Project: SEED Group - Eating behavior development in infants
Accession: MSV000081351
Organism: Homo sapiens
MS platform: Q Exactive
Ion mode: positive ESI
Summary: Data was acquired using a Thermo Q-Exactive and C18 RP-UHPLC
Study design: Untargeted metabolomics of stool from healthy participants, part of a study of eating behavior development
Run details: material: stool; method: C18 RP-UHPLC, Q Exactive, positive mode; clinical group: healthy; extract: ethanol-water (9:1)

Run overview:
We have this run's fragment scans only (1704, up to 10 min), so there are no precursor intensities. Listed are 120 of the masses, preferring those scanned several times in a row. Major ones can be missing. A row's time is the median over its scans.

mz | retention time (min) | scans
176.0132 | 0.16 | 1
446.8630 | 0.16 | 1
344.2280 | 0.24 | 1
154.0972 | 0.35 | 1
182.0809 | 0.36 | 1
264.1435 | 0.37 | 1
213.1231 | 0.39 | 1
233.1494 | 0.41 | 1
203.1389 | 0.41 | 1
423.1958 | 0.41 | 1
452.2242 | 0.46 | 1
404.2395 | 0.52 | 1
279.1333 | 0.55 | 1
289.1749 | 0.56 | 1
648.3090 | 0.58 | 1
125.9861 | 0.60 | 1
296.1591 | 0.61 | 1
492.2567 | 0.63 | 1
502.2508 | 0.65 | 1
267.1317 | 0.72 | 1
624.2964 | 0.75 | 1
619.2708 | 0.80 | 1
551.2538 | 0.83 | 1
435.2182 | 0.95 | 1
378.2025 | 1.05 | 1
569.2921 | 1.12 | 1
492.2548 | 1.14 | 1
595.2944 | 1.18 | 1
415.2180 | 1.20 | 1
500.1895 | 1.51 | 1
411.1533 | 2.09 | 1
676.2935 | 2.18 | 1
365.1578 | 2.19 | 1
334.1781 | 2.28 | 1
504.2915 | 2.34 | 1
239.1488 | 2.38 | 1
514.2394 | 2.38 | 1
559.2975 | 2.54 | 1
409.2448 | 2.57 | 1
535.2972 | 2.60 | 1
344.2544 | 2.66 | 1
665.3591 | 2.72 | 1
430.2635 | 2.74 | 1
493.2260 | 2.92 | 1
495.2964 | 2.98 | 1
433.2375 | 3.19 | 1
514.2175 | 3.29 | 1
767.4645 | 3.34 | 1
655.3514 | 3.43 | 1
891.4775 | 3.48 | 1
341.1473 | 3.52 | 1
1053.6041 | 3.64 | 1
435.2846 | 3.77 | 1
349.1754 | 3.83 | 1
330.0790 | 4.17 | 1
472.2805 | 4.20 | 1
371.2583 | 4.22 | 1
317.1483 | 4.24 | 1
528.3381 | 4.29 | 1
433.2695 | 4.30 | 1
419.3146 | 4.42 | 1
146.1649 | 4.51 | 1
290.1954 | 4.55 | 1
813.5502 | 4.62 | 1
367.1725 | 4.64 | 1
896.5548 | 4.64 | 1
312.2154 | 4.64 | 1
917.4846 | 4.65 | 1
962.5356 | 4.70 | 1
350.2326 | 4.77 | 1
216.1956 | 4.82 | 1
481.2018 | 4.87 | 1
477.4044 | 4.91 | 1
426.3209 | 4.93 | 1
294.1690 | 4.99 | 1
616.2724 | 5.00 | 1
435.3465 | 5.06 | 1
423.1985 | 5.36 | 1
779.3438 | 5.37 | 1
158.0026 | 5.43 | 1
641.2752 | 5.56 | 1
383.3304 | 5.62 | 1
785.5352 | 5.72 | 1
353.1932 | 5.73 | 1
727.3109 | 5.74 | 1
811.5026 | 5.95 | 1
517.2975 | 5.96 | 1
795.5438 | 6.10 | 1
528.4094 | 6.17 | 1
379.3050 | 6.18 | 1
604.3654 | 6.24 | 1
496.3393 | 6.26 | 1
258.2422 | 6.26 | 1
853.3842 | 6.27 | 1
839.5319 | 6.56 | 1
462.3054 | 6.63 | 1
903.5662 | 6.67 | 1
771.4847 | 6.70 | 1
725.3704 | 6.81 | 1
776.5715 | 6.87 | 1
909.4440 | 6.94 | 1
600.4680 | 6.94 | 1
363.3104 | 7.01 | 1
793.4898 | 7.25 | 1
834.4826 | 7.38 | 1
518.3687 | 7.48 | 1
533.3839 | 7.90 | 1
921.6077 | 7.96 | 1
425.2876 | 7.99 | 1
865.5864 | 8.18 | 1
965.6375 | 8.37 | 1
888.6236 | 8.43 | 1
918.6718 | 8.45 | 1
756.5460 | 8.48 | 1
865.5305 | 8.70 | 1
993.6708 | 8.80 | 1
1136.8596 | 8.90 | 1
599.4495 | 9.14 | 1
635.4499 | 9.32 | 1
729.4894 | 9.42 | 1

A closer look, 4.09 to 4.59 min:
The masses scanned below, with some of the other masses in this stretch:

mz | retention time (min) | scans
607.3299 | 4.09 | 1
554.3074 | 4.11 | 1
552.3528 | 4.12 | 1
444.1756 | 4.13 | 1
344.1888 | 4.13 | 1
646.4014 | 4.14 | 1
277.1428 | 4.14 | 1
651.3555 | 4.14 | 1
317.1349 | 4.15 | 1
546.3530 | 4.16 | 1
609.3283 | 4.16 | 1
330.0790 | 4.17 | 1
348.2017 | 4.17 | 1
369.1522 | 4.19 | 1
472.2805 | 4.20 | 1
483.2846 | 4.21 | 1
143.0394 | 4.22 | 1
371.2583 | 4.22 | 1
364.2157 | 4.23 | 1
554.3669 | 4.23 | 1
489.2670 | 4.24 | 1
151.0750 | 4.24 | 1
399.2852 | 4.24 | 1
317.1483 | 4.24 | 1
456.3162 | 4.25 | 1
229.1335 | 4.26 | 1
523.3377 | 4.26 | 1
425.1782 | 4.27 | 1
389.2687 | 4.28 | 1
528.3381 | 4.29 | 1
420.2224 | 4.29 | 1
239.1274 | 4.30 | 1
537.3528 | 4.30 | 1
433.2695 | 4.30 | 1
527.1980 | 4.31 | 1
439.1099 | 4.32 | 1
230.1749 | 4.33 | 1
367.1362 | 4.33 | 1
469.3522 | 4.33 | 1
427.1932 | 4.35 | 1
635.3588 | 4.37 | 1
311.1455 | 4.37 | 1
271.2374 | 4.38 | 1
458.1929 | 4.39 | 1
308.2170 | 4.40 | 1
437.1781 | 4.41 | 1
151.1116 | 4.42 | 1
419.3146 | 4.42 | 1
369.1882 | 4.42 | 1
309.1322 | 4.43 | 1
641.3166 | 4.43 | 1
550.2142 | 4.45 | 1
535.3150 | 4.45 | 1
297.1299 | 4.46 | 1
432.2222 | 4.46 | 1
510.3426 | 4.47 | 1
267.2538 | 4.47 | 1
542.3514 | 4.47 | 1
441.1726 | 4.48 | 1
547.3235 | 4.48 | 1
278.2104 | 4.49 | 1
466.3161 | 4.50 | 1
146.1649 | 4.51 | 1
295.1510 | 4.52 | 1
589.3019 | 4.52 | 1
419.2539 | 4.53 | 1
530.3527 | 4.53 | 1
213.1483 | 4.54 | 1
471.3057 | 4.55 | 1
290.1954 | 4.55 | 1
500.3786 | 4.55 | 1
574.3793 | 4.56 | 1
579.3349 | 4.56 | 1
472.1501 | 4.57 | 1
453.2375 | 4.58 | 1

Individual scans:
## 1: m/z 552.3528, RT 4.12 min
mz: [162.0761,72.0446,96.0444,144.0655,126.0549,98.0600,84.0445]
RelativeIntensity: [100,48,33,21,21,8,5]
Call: Ion C30H50NO8+, likely [M+H]+ of C30H49NO8; structure open. Class: Steroids and steroid derivatives. This scan alone may not settle the call.
Peak formulas, by exact mass: 162.0761 C6H12NO4+; 144.0655 C6H10NO3+; 126.0549 C6H8NO2+; 98.0600 C5H8NO+; 96.0444 C5H6NO+; 84.0445 C4H6NO+; 72.0446 C3H6NO+
Possible structures for C30H49NO8 [M+H]+ (probability): CC(=O)OC(C)C(NC(=O)CCC(C)C1CCC2C3C(O)CC4CC(O)CCC4(C)C3CC(O)C12C)C(=O)O (in silico), p=0.17; other, p=0.83

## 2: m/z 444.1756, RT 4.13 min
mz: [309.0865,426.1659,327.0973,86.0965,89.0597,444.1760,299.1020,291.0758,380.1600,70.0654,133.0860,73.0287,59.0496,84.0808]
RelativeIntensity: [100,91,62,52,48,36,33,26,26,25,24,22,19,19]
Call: Ion C22H26N3O7+, likely [M+H]+ of C22H25N3O7; structure open.
Peak formulas, by exact mass: 444.1760 C22H26N3O7+ (precursor); 426.1659 C22H24N3O6+; 380.1600 C21H22N3O4+; 327.0973 C17H15N2O5+; 309.0865 C17H13N2O4+; 299.1020 C16H15N2O4+; 89.0597 C4H9O2+; 86.0965 C5H12N+; 84.0808 C5H10N+; 73.0287 C3H5O2+; 70.0654 C4H8N+; 59.0496 C3H7O+

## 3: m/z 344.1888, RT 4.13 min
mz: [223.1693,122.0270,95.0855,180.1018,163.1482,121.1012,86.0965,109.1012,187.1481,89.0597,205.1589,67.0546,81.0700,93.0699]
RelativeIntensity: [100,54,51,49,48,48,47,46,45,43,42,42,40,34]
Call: Ion C17H30NO4S+, likely [M+H]+ of C17H29NO4S; structure open. Class: Carboxylic acids and derivatives.
Peak formulas, by exact mass: 223.1693 C14H23O2+; 205.1589 C14H21O+; 187.1481 C14H19+; 180.1018 C10H14NO2+; 163.1482 C12H19+; 122.0270 C3H8NO2S+; 121.1012 C9H13+; 109.1012 C8H13+; 95.0855 C7H11+; 93.0699 C7H9+; 86.0965 C5H12N+; 81.0700 C6H9+; 67.0546 C5H7+

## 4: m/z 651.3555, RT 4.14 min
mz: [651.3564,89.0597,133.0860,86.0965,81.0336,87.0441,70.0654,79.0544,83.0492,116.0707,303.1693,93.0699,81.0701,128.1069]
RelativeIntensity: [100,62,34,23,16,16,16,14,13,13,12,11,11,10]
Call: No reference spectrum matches. Formula: undetermined. Small ions: 128.1069 C7H14NO+, 116.0707 C5H10NO2+, 93.0699 C7H9+, 89.0597 C4H9O2+, 87.0441 C4H7O2+, 86.0965 C5H12N+, 83.0492 C5H7O+, 81.0701 C6H9+, 81.0336 C5H5O+, 79.0544 C6H7+, 70.0654 C4H8N+.

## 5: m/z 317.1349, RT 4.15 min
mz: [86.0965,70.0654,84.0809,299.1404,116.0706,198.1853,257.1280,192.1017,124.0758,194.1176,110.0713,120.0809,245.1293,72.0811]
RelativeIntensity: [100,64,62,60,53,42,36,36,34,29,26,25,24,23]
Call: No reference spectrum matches. Formula candidates: C14H17N6O3+ 0.11; C14H25N2O2S2+ 0.09. Small ions: 124.0758 C7H10NO+, 120.0809 C8H10N+, 116.0706 C5H10NO2+, 110.0713 C5H8N3+, 86.0965 C5H12N+, 84.0809 C5H10N+, 72.0811 C4H10N+, 70.0654 C4H8N+.

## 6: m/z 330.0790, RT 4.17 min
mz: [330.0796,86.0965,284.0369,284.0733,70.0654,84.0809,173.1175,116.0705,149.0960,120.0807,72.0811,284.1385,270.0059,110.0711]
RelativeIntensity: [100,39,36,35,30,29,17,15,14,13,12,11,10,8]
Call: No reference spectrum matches. Formula candidates: C11H17NNaO9+ 0.62. The first would be C11H17NO9 as [M+Na]+. If C11H17NNaO9+: fragment formulas: 284.0733 C10H15NNaO7+, 284.0369 C9H11NNaO8+, 173.1175 C9H17O3+, 149.0960 C10H13O+, 120.0807 C8H10N+, 116.0705 C5H10NO2+, 86.0965 C5H12N+, 84.0809 C5H10N+, 72.0811 C4H10N+, 70.0654 C4H8N+. Precursor loses CH2O2 to 284.0733, C2H6O to 284.0369.

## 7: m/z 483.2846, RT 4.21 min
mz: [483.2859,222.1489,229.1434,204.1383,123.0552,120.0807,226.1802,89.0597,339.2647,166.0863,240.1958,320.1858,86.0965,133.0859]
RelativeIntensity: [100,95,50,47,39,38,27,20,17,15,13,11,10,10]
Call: The ion is C28H39N2O5+.
Peak formulas, by exact mass: 483.2859 C28H39N2O5+ (precursor); 320.1858 C18H26NO4+; 240.1958 C14H26NO2+; 229.1434 C12H21O4+; 226.1802 C13H24NO2+; 222.1489 C13H20NO2+; 204.1383 C13H18NO+; 166.0863 C9H12NO2+; 123.0552 C6H7N2O+; 120.0807 C8H10N+; 86.0965 C5H12N+

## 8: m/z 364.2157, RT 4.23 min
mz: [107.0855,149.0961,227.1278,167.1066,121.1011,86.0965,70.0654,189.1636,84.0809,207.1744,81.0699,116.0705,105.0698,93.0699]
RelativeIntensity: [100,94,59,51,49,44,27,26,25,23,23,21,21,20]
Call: Ion C17H34NO5S+, likely [M+H]+ of C17H33NO5S; structure open. Class: Carboxylic acids and derivatives. This scan alone may not settle the call.
Peak formulas, by exact mass: 227.1278 C12H19O4+; 207.1744 C14H23O+; 189.1636 C14H21+; 167.1066 C10H15O2+; 149.0961 C10H13O+; 121.1011 C9H13+; 116.0705 C5H10NO2+; 107.0855 C8H11+; 105.0698 C8H9+; 93.0699 C7H9+; 86.0965 C5H12N+; 84.0809 C5H10N+; 81.0699 C6H9+; 70.0654 C4H8N+

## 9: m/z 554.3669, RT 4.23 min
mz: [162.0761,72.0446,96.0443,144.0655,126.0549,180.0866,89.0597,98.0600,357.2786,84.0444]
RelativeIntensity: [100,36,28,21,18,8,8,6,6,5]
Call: Ion C30H52NO8+, likely [M+H]+ of C30H51NO8; structure open. Class: Steroids and steroid derivatives.
Peak formulas, by exact mass: 357.2786 C24H37O2+; 180.0866 C6H14NO5+; 162.0761 C6H12NO4+; 144.0655 C6H10NO3+; 126.0549 C6H8NO2+; 98.0600 C5H8NO+; 96.0443 C5H6NO+; 84.0444 C4H6NO+; 72.0446 C3H6NO+

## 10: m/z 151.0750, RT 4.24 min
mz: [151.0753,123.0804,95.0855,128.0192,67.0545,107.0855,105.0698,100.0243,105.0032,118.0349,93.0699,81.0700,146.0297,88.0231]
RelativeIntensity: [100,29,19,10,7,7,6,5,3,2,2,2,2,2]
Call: The ion is C9H11O2+.
Peak formulas, by exact mass: 151.0753 C9H11O2+ (precursor); 123.0804 C8H11O+; 107.0855 C8H11+; 105.0698 C8H9+; 95.0855 C7H11+; 93.0699 C7H9+; 81.0700 C6H9+; 67.0545 C5H7+

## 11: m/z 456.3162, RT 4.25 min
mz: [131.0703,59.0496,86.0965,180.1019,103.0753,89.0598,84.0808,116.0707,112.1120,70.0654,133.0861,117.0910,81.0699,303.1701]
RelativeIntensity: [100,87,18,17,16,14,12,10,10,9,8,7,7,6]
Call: Ion C21H46NO9+, likely [M+NH4]+ of C21H42O9; structure open.
Peak formulas, by exact mass: 180.1019 C10H14NO2+; 131.0703 C6H11O3+; 117.0910 C6H13O2+; 103.0753 C5H11O2+; 89.0598 C4H9O2+; 81.0699 C6H9+; 59.0496 C3H7O+
Possible structures for C21H42O9 [M+NH4]+ (probability): CC(O)COC(C)COC(C)COC(C)COC(C)COC(C)COC(C)C(=O)O (in silico), p=0.12; other, p=0.88

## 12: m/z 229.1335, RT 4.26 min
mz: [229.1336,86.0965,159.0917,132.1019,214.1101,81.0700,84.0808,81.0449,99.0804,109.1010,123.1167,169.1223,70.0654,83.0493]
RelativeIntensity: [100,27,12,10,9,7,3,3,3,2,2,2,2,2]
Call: Tentative composition C14H17N2O+. Possibly formed in the source.
Peak formulas, by exact mass: 229.1336 C14H17N2O+ (precursor); 214.1101 C13H14N2O+•; 159.0917 C10H11N2+; 109.1010 C8H13+; 99.0804 C6H11O+; 86.0965 C5H12N+; 84.0808 C5H10N+; 83.0493 C5H7O+; 81.0700 C6H9+; 81.0449 C4H5N2+; 70.0654 C4H8N+

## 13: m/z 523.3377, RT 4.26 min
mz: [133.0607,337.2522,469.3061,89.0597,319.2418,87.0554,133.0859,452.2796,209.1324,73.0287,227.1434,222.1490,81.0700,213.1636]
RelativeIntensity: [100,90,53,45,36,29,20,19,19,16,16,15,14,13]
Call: Level 3: C28H46N2O7 | [M+H]+ | Asn-CA or isomer | CC(CCC(=O)NC(CC(N)=O)C(=O)O)C1CCC2C3C(O)CC4CC(O)CCC4(C)C3CC(O)C12C.
Peak formulas, by exact mass: 469.3061 C28H41N2O4+; 452.2796 C28H38NO4+; 227.1434 C16H19O+; 213.1636 C16H21+; 209.1324 C16H17+; 133.0607 C4H9N2O3+; 87.0554 C3H7N2O+; 81.0700 C6H9+

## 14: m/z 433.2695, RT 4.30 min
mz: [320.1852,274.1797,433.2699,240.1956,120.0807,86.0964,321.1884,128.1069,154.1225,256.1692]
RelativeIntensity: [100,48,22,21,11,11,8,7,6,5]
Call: Ion C24H37N2O5+, likely [M+H]+ of C24H36N2O5; structure open. Class: Carboxylic acids and derivatives.
Peak formulas, by exact mass: 433.2699 C24H37N2O5+ (precursor); 320.1852 C18H26NO4+; 274.1797 C17H24NO2+; 256.1692 C17H22NO+; 240.1956 C14H26NO2+; 154.1225 C9H16NO+; 128.1069 C7H14NO+; 120.0807 C8H10N+; 86.0964 C5H12N+

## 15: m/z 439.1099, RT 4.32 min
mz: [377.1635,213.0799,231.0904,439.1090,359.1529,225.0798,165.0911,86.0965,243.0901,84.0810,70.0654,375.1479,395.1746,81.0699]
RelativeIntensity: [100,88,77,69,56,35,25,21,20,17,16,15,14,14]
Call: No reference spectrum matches. Formula: undetermined. Precursor loses SO3 to 359.1529. Small ions: 86.0965 C5H12N+, 84.0810 C5H10N+, 81.0699 C6H9+, 70.0654 C4H8N+.

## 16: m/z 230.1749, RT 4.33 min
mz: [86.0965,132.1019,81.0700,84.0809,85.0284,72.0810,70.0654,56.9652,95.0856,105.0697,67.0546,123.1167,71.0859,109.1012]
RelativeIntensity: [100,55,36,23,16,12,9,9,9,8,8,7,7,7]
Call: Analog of Leu-C9:0 (CCCCCCCCC(=O)NC(CC(C)C)C(=O)O); mass difference -42.0470, -C3H6. Likely C12H23NO3, observed as [M+H]+. The link is tentative.
Peak formulas, by exact mass: 132.1019 C6H14NO2+; 123.1167 C9H15+; 109.1012 C8H13+; 105.0697 C8H9+; 95.0856 C7H11+; 86.0965 C5H12N+; 81.0700 C6H9+; 67.0546 C5H7+

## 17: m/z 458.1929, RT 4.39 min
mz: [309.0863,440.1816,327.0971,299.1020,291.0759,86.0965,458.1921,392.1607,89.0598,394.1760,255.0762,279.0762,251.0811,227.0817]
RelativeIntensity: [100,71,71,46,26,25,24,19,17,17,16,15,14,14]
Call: Ion C23H28N3O7+, likely [M+H]+ of C23H27N3O7; structure open.
Peak formulas, by exact mass: 458.1921 C23H28N3O7+ (precursor); 440.1816 C23H26N3O6+; 394.1760 C22H24N3O4+; 392.1607 C22H22N3O4+; 327.0971 C17H15N2O5+; 309.0863 C17H13N2O4+; 299.1020 C16H15N2O4+; 279.0762 C16H11N2O3+; 255.0762 C14H11N2O3+; 251.0811 C15H11N2O2+; 227.0817 C13H11N2O2+; 89.0598 C4H9O2+; 86.0965 C5H12N+

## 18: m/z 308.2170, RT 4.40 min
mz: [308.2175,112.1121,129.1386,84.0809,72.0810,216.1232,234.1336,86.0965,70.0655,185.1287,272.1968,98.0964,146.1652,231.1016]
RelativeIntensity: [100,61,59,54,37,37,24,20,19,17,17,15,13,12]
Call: Ion C13H30N3O5+, likely [M+H]+ of C13H29N3O5; structure open. Class: Organooxygen compounds.
Peak formulas, by exact mass: 308.2175 C13H30N3O5+ (precursor); 272.1968 C13H26N3O3+; 234.1336 C10H20NO5+; 216.1232 C10H18NO4+; 146.1652 C7H20N3+; 129.1386 C7H17N2+; 112.1121 C7H14N+; 98.0964 C6H12N+; 86.0965 C5H12N+; 84.0809 C5H10N+; 72.0810 C4H10N+; 70.0655 C4H8N+

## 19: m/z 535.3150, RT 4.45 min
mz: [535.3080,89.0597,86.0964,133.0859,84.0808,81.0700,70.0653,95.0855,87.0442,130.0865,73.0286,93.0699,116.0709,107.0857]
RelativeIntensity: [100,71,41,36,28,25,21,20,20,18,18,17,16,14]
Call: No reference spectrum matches. Formula: undetermined. Small ions: 130.0865 C6H12NO2+, 116.0709 C5H10NO2+, 107.0857 C8H11+, 95.0855 C7H11+, 93.0699 C7H9+, 89.0597 C4H9O2+, 87.0442 C4H7O2+, 86.0964 C5H12N+, 84.0808 C5H10N+, 81.0700 C6H9+, 73.0286 C3H5O2+, 70.0653 C4H8N+.

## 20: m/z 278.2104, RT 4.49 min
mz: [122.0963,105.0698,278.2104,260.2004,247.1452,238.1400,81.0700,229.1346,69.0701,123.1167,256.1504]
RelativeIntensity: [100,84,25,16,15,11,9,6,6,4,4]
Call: Ion C17H28NO2+, likely [M+H]+ of C17H27NO2; structure open. Class: Fatty Acyls.
Peak formulas, by exact mass: 278.2104 C17H28NO2+ (precursor); 260.2004 C17H26NO+; 123.1167 C9H15+; 122.0963 C8H12N+; 105.0698 C8H9+; 81.0700 C6H9+; 69.0701 C5H9+

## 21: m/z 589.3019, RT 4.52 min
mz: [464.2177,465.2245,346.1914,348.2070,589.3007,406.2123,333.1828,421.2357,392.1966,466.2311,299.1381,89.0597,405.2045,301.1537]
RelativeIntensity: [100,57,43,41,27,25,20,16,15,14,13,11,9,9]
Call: Ion C33H41N4O6+, likely [M+H]+ of C33H40N4O6; structure open. Class: Tetrapyrroles and derivatives.
Peak formulas, by exact mass: 589.3007 C33H41N4O6+ (precursor); 465.2245 C26H31N3O5+•; 464.2177 C26H30N3O5+; 406.2123 C24H28N3O3+; 392.1966 C23H26N3O3+; 348.2070 C22H26N3O+; 346.1914 C22H24N3O+; 333.1828 C21H23N3O+•; 301.1537 C17H21N2O3+; 299.1381 C17H19N2O3+
Possible structures for C33H40N4O6 [M+H]+ (probability): CC=C1C(=CC2=NC(=Cc3[nH]c(CC4NC(=O)C(CC)=C4C)c(C)c3CCC(=O)O)C(CCC(=O)O)=C2C)NC(=O)C1C (in silico), p=0.10; other, p=0.90

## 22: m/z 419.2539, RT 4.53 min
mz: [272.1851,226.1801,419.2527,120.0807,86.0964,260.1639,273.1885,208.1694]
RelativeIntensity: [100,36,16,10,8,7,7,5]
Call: Tentative composition C26H36NaO3+. Another ion of the same compound would help confirm this. Much of the strong signal is not assigned to this ion.

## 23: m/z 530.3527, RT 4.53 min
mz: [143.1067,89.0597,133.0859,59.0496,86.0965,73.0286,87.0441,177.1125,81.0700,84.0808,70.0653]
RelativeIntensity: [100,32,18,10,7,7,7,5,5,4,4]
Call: [M+NH4]+ of C24H48O11; best candidate, uncertain: CCCCCC(=O)OCCOCCOCCOCCOCCOCCOCCOCCOCCO.
Peak formulas, by exact mass: 177.1125 C8H17O4+; 143.1067 C8H15O2+; 89.0597 C4H9O2+; 87.0441 C4H7O2+; 81.0700 C6H9+; 73.0286 C3H5O2+; 59.0496 C3H7O+
Possible structures for C24H48O11 [M+NH4]+ (probability): CCCCCC(=O)OCCOCCOCCOCCOCCOCCOCCOCCOCCO, p=0.63; other, p=0.37

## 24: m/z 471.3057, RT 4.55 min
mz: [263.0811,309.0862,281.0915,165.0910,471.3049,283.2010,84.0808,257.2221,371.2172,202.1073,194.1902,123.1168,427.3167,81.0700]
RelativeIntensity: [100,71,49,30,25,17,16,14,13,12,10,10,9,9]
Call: Tentative composition C24H43N2O7+. This scan alone may not settle the call. Much of the strong signal is not assigned to this ion.

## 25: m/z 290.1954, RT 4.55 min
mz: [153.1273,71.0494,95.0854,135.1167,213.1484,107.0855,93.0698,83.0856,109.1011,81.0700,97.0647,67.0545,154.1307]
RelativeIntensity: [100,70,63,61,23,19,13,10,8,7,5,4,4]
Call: Ion C14H28NO5+, likely [M+NH4]+ of C14H24O5; structure open.
Peak formulas, by exact mass: 213.1484 C12H21O3+; 153.1273 C10H17O+; 135.1167 C10H15+; 109.1011 C8H13+; 107.0855 C8H11+; 97.0647 C6H9O+; 95.0854 C7H11+; 93.0698 C7H9+; 83.0856 C6H11+; 81.0700 C6H9+; 71.0494 C4H7O+; 67.0545 C5H7+

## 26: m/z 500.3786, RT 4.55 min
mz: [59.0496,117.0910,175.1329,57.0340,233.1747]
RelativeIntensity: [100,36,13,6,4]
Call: [M+NH4]+ of C24H50O9, probably PPG (8), CC(O)COC(C)COC(C)COC(C)COC(C)COC(C)COC(C)COC(C)CO. Class: Organooxygen compounds.
Peak formulas, by exact mass: 233.1747 C12H25O4+; 175.1329 C9H19O3+; 117.0910 C6H13O2+; 59.0496 C3H7O+; 57.0340 C3H5O+
Possible structures for C24H50O9 [M+NH4]+ (probability): PPG (8), CC(O)COC(C)COC(C)COC(C)COC(C)COC(C)COC(C)COC(C)CO, p=0.72; CC(O)COC(C)COC(C)COC(C)COCC(C)OCC(C)OCC(C)OCC(C)O, p=0.06; other, p=0.22

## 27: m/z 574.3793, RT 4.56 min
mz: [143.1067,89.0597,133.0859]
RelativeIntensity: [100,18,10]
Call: [M+NH4]+ of C26H52O12, probably CCCCCC(=O)OCCOCCOCCOCCOCCOCCOCCOCCOCCOCCO. Class: Fatty Acyls.
Peak formulas, by exact mass: 143.1067 C8H15O2+ (piece *CCOC(=O)CCCCC); 89.0597 C4H9O2+ (piece *CCOCCO)
Possible structures for C26H52O12 [M+NH4]+ (probability): CCCCCC(=O)OCCOCCOCCOCCOCCOCCOCCOCCOCCOCCO, p=0.73; other, p=0.27

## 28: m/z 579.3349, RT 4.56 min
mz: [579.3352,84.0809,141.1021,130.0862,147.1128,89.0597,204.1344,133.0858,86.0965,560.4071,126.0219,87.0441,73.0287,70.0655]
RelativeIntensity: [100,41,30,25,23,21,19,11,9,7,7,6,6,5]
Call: Appears at about the same time as scan 27, and together they fit one molecule, C26H52O12, as [M+NH4]+ there and [M+Na]+ here. Without that clue: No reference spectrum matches. Formula: undetermined. Small ions: 147.1128 C6H15N2O2+, 141.1021 C7H13N2O+, 130.0862 C6H12NO2+, 89.0597 C4H9O2+, 87.0441 C4H7O2+, 86.0965 C5H12N+, 84.0809 C5H10N+, 73.0287 C3H5O2+, 70.0655 C4H8N+.

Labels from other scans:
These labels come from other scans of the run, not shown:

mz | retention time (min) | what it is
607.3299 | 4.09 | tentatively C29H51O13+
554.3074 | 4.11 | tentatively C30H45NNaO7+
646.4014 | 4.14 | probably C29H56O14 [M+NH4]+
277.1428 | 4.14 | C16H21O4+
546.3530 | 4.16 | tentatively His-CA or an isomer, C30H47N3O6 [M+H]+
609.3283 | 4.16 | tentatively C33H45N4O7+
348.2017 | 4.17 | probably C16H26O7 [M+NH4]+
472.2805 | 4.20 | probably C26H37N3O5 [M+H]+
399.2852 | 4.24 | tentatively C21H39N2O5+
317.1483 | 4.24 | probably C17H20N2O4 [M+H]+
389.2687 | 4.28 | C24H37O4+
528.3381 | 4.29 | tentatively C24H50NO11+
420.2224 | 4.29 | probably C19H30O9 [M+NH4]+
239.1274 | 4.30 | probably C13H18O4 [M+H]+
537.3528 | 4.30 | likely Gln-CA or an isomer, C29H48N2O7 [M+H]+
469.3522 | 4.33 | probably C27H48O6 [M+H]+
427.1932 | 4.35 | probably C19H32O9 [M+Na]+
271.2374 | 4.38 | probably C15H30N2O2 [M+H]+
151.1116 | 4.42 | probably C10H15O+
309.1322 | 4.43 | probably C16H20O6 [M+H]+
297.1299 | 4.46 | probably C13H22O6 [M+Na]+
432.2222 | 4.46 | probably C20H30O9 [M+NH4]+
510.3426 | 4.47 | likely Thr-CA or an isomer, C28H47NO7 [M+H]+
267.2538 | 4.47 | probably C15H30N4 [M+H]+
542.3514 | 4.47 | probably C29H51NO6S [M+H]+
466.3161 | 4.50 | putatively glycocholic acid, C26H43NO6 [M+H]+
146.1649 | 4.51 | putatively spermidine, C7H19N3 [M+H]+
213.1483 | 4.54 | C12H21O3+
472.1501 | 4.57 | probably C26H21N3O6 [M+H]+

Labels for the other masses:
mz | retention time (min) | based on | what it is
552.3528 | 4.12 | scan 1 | probably C30H49NO8 [M+H]+
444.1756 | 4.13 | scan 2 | probably C22H25N3O7 [M+H]+
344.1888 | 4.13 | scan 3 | probably C17H29NO4S [M+H]+
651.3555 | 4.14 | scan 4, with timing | probably [M+Na]+ of the molecule that gives 646.4014 (C29H56O14)
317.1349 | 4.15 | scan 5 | unknown
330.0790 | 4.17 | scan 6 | unknown
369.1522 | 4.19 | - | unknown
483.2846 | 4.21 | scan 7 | C28H39N2O5+
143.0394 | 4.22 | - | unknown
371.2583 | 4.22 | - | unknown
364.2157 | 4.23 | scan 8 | probably C17H33NO5S [M+H]+
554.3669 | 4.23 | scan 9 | probably C30H51NO8 [M+H]+
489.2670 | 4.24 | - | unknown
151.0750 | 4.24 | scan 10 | C9H11O2+
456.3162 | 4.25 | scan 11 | probably C21H42O9 [M+NH4]+
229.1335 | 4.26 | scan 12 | tentatively C14H17N2O+
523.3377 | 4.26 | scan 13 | tentatively Asn-CA or an isomer, C28H46N2O7 [M+H]+
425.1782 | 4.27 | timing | probably [M+Na]+ of the molecule that gives 420.2224 (C19H30O9)
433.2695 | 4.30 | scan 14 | probably C24H36N2O5 [M+H]+
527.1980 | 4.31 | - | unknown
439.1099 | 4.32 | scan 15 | unknown
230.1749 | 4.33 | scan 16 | probably C12H23NO3 [M+H]+
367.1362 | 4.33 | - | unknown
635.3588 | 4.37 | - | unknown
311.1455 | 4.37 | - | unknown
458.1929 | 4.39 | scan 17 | probably C23H27N3O7 [M+H]+
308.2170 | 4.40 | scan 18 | probably C13H29N3O5 [M+H]+
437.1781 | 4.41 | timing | probably [M+Na]+ of the molecule that gives 432.2222 (C20H30O9)
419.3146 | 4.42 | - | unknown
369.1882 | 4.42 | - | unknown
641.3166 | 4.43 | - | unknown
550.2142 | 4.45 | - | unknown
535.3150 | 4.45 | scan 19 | unknown
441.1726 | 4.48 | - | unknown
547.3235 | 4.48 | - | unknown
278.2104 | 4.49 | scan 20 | probably C17H27NO2 [M+H]+
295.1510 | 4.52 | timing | probably [M+Na]+ of the molecule that gives 290.1954 (C14H24O5)
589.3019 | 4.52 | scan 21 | probably C33H40N4O6 [M+H]+
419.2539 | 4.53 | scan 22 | tentatively C26H36NaO3+ (the spectrum may be mixed)
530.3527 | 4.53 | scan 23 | tentatively CCCCCC(=O)OCCOCCOCCOCCOCCOCCOCCOCCOCCO, C24H48O11 [M+NH4]+, usually a lab contaminant
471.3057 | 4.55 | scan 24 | tentatively C24H43N2O7+ (the spectrum may be mixed)
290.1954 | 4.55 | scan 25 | probably C14H24O5 [M+NH4]+
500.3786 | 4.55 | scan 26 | likely PPG (8), C24H50O9 [M+NH4]+, usually a lab contaminant
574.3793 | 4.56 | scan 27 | likely CCCCCC(=O)OCCOCCOCCOCCOCCOCCOCCOCCOCCOCCO, C26H52O12 [M+NH4]+, usually a lab contaminant
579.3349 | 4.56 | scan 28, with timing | probably [M+Na]+ of the molecule that gives 574.3793 (likely CCCCCC(=O)OCCOCCOCCOCCOCCOCCOCCOCCOCCOCCO), usually a lab contaminant
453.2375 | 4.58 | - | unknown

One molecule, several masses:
- At 4.14 min, 2 masses probably come from one molecule, C29H56O14: 646.4014 [M+NH4]+ and 651.3555 [M+Na]+.
- At 4.29 min, 2 masses probably come from one molecule, C19H30O9: 420.2224 [M+NH4]+ and 425.1782 [M+Na]+.
- At 4.46 min, 2 masses probably come from one molecule, C20H30O9: 432.2222 [M+NH4]+ and 437.1781 [M+Na]+.
- At 4.55 min, 2 masses probably come from one molecule, C14H24O5: 290.1954 [M+NH4]+ and 295.1510 [M+Na]+.
- At 4.56 min, 2 masses probably come from one molecule, likely CCCCCC(=O)OCCOCCOCCOCCOCCOCCOCCOCCOCCOCCO (C26H52O12), usually a lab contaminant: 574.3793 [M+NH4]+ and 579.3349 [M+Na]+.